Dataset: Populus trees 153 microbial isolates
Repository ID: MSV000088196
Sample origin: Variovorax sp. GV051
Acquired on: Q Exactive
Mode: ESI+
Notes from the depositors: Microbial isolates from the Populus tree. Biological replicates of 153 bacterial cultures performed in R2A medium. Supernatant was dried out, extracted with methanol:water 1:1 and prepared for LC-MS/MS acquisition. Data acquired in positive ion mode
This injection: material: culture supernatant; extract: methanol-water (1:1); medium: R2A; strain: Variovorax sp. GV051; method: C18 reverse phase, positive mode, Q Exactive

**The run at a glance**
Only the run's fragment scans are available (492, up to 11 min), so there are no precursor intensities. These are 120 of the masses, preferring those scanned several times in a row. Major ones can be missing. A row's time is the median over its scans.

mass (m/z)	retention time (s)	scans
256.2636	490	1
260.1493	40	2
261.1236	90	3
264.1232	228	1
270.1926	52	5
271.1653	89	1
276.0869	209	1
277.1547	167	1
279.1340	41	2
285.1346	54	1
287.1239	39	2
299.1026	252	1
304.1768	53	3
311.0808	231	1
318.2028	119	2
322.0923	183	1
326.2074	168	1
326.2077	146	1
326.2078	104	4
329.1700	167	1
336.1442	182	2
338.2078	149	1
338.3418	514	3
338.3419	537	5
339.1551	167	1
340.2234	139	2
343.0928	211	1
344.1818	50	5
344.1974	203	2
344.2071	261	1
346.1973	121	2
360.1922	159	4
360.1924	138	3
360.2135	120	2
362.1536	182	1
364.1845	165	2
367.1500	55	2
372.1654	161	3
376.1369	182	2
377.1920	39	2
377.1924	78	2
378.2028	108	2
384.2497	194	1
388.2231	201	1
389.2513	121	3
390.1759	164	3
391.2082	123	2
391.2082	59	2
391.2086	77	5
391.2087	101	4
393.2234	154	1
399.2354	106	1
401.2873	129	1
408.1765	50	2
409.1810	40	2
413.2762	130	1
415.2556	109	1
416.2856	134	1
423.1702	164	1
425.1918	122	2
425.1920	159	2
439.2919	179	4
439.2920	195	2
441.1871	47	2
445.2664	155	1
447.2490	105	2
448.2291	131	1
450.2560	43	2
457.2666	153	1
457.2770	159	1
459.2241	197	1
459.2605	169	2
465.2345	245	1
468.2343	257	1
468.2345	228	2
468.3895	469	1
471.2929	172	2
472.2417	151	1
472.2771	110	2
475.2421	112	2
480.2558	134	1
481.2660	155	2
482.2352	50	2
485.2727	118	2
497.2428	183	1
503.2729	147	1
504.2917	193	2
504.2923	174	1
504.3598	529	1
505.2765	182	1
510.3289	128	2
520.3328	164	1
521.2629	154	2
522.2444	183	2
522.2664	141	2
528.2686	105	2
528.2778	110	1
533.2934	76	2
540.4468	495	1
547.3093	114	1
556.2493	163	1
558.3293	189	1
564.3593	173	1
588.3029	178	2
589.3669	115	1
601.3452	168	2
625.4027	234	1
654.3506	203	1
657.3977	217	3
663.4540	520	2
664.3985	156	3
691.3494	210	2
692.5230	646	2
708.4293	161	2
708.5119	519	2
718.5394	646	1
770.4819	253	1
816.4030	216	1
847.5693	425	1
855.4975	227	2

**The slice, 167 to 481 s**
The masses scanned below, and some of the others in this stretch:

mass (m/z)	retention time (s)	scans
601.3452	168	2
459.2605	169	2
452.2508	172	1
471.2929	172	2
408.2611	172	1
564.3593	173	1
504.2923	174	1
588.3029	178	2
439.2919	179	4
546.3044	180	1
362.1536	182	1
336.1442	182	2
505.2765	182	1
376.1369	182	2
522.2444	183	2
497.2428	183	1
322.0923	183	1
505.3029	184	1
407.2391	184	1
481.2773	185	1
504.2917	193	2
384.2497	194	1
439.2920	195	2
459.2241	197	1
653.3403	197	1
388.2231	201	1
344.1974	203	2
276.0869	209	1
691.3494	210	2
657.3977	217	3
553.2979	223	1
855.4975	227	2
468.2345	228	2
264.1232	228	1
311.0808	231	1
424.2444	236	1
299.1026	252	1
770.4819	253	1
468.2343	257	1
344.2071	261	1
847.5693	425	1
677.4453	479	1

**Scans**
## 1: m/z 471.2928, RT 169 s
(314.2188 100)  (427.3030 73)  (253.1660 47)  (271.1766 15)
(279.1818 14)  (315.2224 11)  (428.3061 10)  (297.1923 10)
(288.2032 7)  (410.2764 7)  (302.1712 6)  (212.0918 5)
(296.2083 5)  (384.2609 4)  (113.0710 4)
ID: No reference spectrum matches. No confident formula. Neutral losses: CO2 to 427.3030.

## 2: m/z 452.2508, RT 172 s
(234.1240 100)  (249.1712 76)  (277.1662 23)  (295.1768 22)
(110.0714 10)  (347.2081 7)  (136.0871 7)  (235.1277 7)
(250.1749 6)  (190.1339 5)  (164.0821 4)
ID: Tentative composition C21H34N5O6+. (p = 0.60).
Fragment ions: 110.0714 = C5H8N3+ | 136.0871 = C7H10N3+ | 164.0821 = C8H10N3O+ | 190.1339 = C11H16N3+ | 234.1240 = C12H16N3O2+ | 249.1712 = C13H21N4O+ | 277.1662 = C14H21N4O2+ | 295.1768 = C14H23N4O3+ | 347.2081 = C18H27N4O3+

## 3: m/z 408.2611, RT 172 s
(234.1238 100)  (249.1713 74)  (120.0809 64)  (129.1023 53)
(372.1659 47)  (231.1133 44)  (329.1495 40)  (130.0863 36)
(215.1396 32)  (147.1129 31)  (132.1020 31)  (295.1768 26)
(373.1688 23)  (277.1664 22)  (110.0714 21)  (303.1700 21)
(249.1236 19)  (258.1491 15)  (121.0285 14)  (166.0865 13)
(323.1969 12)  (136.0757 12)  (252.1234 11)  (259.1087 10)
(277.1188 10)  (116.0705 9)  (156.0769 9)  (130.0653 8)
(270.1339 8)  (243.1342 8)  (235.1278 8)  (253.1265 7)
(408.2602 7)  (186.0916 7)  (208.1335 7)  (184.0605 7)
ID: Likely formula C20H33N5O4 ([M+H]+, ion C20H34N5O4+). This scan alone may not settle the call. (p = 0.80).
Fragment ions: 110.0714 = C5H8N3+ | 116.0705 = C5H10NO2+ | 121.0285 = C7H5O2+ | 130.0653 = C9H8N+ | 130.0863 = C6H12NO2+ | 132.1020 = C6H14NO2+ | 136.0757 = C8H10NO+ | 147.1129 = C6H15N2O2+ | 156.0769 = C6H10N3O2+ | 166.0865 = C9H12NO2+ | 184.0605 = C8H10NO4+ | 186.0916 = C12H12NO+ | 208.1335 = C12H18NO2+ | 215.1396 = C10H19N2O3+ | 231.1133 = C13H15N2O2+ | 234.1238 = C12H16N3O2+ | 243.1342 = C11H19N2O4+ | 249.1236 = C13H17N2O3+ | 249.1713 = C13H21N4O+ | 252.1234 = C13H18NO4+ | 258.1491 = C16H20NO2+ | 277.1188 = C14H17N2O4+ | 277.1664 = C14H21N4O2+ | 295.1768 = C14H23N4O3+ | 303.1700 = C17H23N2O3+ | 323.1969 = C17H27N2O4+ (loss of C3H7N3) | 408.2602 = C20H34N5O4+ (precursor)

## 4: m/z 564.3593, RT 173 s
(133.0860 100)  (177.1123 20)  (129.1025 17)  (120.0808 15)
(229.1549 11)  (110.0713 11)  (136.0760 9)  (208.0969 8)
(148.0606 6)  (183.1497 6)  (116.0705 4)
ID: [M+NH4]+ of C24H50O13, probably dodecaethylene glycol, OCCOCCOCCOCCOCCOCCOCCOCCOCCOCCOCCOCCO. (p = 0.83).
Candidates for C24H50O13 [M+NH4]+, with the chance of each: dodecaethylene glycol, OCCOCCOCCOCCOCCOCCOCCOCCOCCOCCOCCOCCO: 83% | COC(COCCOCCOCCOCCOCCOCCOCCOCCOCCOCCO)OC: 6% | OCCOCCOCCOCCOCCOCCCCOCCOCCOCCOCCOCCOO: 4% | not listed: 7%
Fragment ions: 133.0860 = C6H13O3+ (*CCOCCOCCO) | 177.1123 = C8H17O4+ (*CCOCCOCCOCCO) | 208.0969 = C11H14NO3+

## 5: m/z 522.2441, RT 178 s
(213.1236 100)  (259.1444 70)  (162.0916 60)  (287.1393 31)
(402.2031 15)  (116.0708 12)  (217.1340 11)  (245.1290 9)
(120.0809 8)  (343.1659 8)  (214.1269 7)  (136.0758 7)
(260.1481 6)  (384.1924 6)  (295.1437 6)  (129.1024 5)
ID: Tentative composition C25H36N3O9+. (p = 0.67).
Fragment ions: 116.0708 = C5H10NO2+ | 136.0758 = C8H10NO+ | 162.0916 = C10H12NO+ | 213.1236 = C10H17N2O3+ | 217.1340 = C13H17N2O+ | 245.1290 = C14H17N2O2+ | 259.1444 = C15H19N2O2+ | 287.1393 = C16H19N2O3+ | 295.1437 = C18H19N2O2+ | 343.1659 = C19H23N2O4+ | 384.1924 = C21H26N3O4+ | 402.2031 = C21H28N3O5+

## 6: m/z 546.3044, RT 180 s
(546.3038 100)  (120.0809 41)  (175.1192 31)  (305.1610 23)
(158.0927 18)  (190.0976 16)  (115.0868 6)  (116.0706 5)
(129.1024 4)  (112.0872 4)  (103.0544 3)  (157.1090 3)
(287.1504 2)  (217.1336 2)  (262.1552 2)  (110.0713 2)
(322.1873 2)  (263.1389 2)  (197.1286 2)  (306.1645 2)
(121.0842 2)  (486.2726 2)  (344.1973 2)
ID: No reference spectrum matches. Tentative formulas, best first: C26H40N7O6+ 0.11. Low-mass fragments fit 158.0927 C6H12N3O2+, 116.0706 C5H10NO2+, 115.0868 C5H11N2O+, 112.0872 C5H10N3+, 110.0713 C5H8N3+, 103.0544 C8H7+.

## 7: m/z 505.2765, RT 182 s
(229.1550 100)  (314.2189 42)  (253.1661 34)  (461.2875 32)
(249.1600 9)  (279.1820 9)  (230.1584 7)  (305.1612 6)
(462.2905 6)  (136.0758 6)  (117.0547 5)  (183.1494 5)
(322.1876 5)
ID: Tentative composition C24H37N6O6+. This scan alone may not settle the call. (p = 0.70).
Fragment ions: 117.0547 = C5H9O3+ | 136.0758 = C8H10NO+ | 183.1494 = C10H19N2O+ | 229.1550 = C11H21N2O3+ | 249.1600 = C14H21N2O2+ | 253.1661 = C12H21N4O2+ | 279.1820 = C14H23N4O2+ | 305.1612 = C15H21N4O3+ | 314.2189 = C14H28N5O3+ | 322.1876 = C15H24N5O3+ | 461.2875 = C23H37N6O4+ (loss of CO2)

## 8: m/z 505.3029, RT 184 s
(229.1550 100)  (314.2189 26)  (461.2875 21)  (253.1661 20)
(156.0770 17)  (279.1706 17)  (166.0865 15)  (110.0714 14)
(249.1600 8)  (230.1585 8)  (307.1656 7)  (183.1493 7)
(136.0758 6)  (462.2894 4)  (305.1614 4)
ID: Tentatively Neuromedin N (1-4), CCC(C)C(N)C(=O)N1CCCC1C(=O)NC(Cc1ccc(O)cc1)C(=O)NC(C(=O)O)C(C)CC or a related isomer (C26H40N4O6, [M+H]+). This scan alone may not settle the call. (p = 0.52).
Fragment ions: 110.0714 = C5H8N3+ | 136.0758 = C8H10NO+ | 156.0770 = C6H10N3O2+ | 166.0865 = C9H12NO2+ | 183.1493 = C10H19N2O+ | 229.1550 = C11H21N2O3+ | 249.1600 = C14H21N2O2+ | 253.1661 = C12H21N4O2+ | 279.1706 = C15H23N2O3+ | 305.1614 = C15H21N4O3+ | 307.1656 = C16H23N2O4+ | 461.2875 = C25H39N3O5+•

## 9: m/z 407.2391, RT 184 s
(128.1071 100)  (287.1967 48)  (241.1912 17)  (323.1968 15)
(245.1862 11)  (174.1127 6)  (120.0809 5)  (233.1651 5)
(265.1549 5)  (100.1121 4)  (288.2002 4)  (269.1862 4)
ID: Likely formula C18H34N2O8 ([M+H]+, ion C18H35N2O8+). (p = 0.88).
Fragment ions: 100.1121 = C6H14N+ | 128.1071 = C7H14NO+ | 174.1127 = C8H16NO3+ | 241.1912 = C13H25N2O2+ | 245.1862 = C12H25N2O3+ | 269.1862 = C14H25N2O3+ | 287.1967 = C14H27N2O4+ | 323.1968 = C17H27N2O4+

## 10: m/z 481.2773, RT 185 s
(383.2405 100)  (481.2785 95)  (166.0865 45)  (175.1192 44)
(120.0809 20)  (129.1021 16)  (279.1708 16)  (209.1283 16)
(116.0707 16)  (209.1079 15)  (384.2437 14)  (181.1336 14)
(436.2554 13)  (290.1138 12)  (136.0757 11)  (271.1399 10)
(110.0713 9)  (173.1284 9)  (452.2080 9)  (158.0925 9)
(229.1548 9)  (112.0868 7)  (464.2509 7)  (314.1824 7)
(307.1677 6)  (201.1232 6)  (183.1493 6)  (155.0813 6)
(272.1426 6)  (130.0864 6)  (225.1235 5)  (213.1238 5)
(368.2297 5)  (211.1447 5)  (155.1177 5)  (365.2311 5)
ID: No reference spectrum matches. Tentative formulas, best first: C22H37N6O6+ 0.68. If right, neutral C22H36N6O6, [M+H]+. Under C22H37N6O6+: assigned product ions: 464.2509 C22H34N5O6+, 436.2554 C21H34N5O5+, 383.2405 C17H31N6O4+, 368.2297 C17H30N5O4+, 314.1824 C13H24N5O4+, 290.1138 C14H16N3O4+, 279.1708 C15H23N2O3+, 271.1399 C11H19N4O4+, 229.1548 C11H21N2O3+, 225.1235 C11H17N2O3+, 213.1238 C10H17N2O3+, 211.1447 C11H19N2O2+, 209.1283 C11H17N2O2+, 209.1079 C14H13N2+, 201.1232 C9H17N2O3+, 183.1493 C10H19N2O+, 181.1336 C10H17N2O+, 175.1192 C6H15N4O2+, 173.1284 C8H17N2O2+, 166.0865 C9H12NO2+, 158.0925 C6H12N3O2+, 155.1177 C8H15N2O+, 155.0813 C7H11N2O2+, 136.0757 C8H10NO+, 130.0864 C6H12NO2+, 116.0707 C5H10NO2+, 112.0868 C5H10N3+, 110.0713 C5H8N3+. Neutral losses: CH3NO to 436.2554.

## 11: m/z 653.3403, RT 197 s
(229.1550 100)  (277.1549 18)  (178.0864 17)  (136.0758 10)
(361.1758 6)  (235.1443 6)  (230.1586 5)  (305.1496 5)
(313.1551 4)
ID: Likely formula C31H48N4O11 ([M+H]+, ion C31H49N4O11+). (p = 0.93).
Candidates for C31H48N4O11 [M+H]+, with the chance of each: CCC(C)C(NC(=O)C1CCCN1C(=O)C(NC(=O)C(Cc1ccc(O)cc1)NCC(=O)C(O)C(O)C(O)CO)C(C)C)C(=O)O (in silico): 5% | CC(C)CC(NC(=O)C1CCCN1C(=O)C(NC(=O)C(Cc1ccc(O)cc1)NCC(=O)C(O)C(O)C(O)CO)C(C)C)C(=O)O (in silico): 5% | not listed: 90%
Fragment ions: 136.0758 = C8H10NO+ | 178.0864 = C10H12NO2+ | 229.1550 = C11H21N2O3+ | 235.1443 = C13H19N2O2+ | 277.1549 = C15H21N2O3+ | 305.1496 = C16H21N2O4+ | 313.1551 = C18H21N2O3+ | 361.1758 = C19H25N2O5+

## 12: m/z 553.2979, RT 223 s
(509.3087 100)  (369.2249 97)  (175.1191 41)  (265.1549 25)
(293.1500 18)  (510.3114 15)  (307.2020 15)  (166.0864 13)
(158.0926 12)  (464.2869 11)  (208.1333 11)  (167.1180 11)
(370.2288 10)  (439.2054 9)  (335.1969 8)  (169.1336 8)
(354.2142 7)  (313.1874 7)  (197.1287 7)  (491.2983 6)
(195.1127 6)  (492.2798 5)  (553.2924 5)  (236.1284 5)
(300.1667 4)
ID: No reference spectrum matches. Tentative formulas, best first: C25H41N6O8+ 0.24. Neutral losses: CO2 to 509.3087. Low-mass fragments fit 169.1336 C9H17N2O+, 167.1180 C9H15N2O+, 158.0926 C6H12N3O2+.

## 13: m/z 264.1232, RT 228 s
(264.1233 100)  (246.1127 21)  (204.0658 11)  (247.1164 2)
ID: Ion formula C14H18NO4+; adduct and structure open. (p = 0.97).
Candidates for C14H17NO4 [M+H]+, with the chance of each: COC1=CC(=O)c2c(c(CO)c(C(C)C)n2C)C1=O: 11% | not listed: 89%
Fragment ions: 204.0658 = C11H10NO3+ (loss of C3H8O) | 246.1127 = C14H16NO3+ (loss of H2O) | 264.1233 = C14H18NO4+ (precursor)

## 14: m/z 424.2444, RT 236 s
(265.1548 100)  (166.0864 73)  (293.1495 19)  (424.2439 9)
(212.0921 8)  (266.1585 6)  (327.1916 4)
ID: Likely formula C21H33N3O6 ([M+H]+, ion C21H34N3O6+). (p = 0.78).
Fragment ions: 166.0864 = C9H12NO2+ | 212.0921 = C10H14NO4+ | 265.1548 = C14H21N2O3+ | 293.1495 = C15H21N2O4+ | 327.1916 = C16H27N2O5+ (loss of C5H7NO) | 424.2439 = C21H34N3O6+ (precursor)

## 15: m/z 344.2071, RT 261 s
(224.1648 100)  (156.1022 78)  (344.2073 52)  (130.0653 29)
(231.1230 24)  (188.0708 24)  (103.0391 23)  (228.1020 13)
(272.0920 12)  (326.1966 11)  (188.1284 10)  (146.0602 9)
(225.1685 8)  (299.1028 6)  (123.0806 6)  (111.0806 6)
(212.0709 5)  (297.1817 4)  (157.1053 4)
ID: Ion formula C17H30NO6+; adduct and structure open. (p = 0.99).
Fragment ions: 103.0391 = C4H7O3+ | 111.0806 = C7H11O+ | 123.0806 = C8H11O+ | 130.0653 = C9H8N+ | 146.0602 = C9H8NO+ | 156.1022 = C8H14NO2+ | 188.0708 = C11H10NO2+ | 188.1284 = C9H18NO3+ | 224.1648 = C13H22NO2+ | 228.1020 = C14H14NO2+ | 231.1230 = C11H19O5+ | 326.1966 = C17H28NO5+ (loss of H2O) | 344.2073 = C17H30NO6+ (precursor)

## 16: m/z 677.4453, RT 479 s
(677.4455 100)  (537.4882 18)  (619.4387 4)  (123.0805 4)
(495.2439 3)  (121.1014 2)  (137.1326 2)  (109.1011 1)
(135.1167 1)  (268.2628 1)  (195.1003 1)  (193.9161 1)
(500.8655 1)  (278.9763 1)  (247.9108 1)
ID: Tentative composition C33H66NaO12+. Another ion of the same compound would help confirm this.

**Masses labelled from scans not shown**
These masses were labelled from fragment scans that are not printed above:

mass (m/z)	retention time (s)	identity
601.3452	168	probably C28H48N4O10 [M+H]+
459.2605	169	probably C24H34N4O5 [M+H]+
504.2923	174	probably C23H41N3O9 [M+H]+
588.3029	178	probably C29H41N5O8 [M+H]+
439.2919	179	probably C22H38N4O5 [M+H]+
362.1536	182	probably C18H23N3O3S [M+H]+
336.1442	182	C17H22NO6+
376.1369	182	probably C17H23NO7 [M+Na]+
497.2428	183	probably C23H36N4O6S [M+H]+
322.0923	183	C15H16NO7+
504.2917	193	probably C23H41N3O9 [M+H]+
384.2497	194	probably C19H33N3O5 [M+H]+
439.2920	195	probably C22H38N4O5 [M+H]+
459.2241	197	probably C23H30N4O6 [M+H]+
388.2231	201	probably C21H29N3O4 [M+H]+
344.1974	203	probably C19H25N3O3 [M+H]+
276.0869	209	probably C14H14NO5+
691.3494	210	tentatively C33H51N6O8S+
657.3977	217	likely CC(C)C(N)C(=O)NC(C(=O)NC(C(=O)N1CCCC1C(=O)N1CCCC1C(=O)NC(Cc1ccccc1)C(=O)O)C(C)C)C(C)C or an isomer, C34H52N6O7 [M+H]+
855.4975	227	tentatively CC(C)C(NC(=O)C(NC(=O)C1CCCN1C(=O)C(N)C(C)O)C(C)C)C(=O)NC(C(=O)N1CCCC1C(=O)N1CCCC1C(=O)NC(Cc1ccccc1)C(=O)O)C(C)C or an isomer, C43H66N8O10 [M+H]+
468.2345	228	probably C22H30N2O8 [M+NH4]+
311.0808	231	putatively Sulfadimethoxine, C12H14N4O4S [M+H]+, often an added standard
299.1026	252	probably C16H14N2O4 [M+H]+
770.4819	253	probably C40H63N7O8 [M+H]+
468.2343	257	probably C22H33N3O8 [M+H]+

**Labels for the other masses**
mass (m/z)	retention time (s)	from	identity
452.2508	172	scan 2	tentatively C21H34N5O6+
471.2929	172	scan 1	unassigned
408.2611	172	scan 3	probably C20H33N5O4 [M+H]+
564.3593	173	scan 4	likely dodecaethylene glycol, C24H50O13 [M+NH4]+, usually a lab contaminant
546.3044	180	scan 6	unassigned
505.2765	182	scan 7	tentatively C24H37N6O6+
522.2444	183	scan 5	tentatively C25H36N3O9+
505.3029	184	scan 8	tentatively Neuromedin N (1-4) or an isomer, C26H40N4O6 [M+H]+
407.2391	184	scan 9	probably C18H34N2O8 [M+H]+
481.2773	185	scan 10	unassigned
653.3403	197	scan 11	probably C31H48N4O11 [M+H]+
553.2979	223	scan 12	unassigned
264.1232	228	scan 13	C14H18NO4+
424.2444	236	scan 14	probably C21H33N3O6 [M+H]+
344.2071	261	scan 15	C17H30NO6+
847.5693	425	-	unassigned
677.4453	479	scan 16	tentatively C33H66NaO12+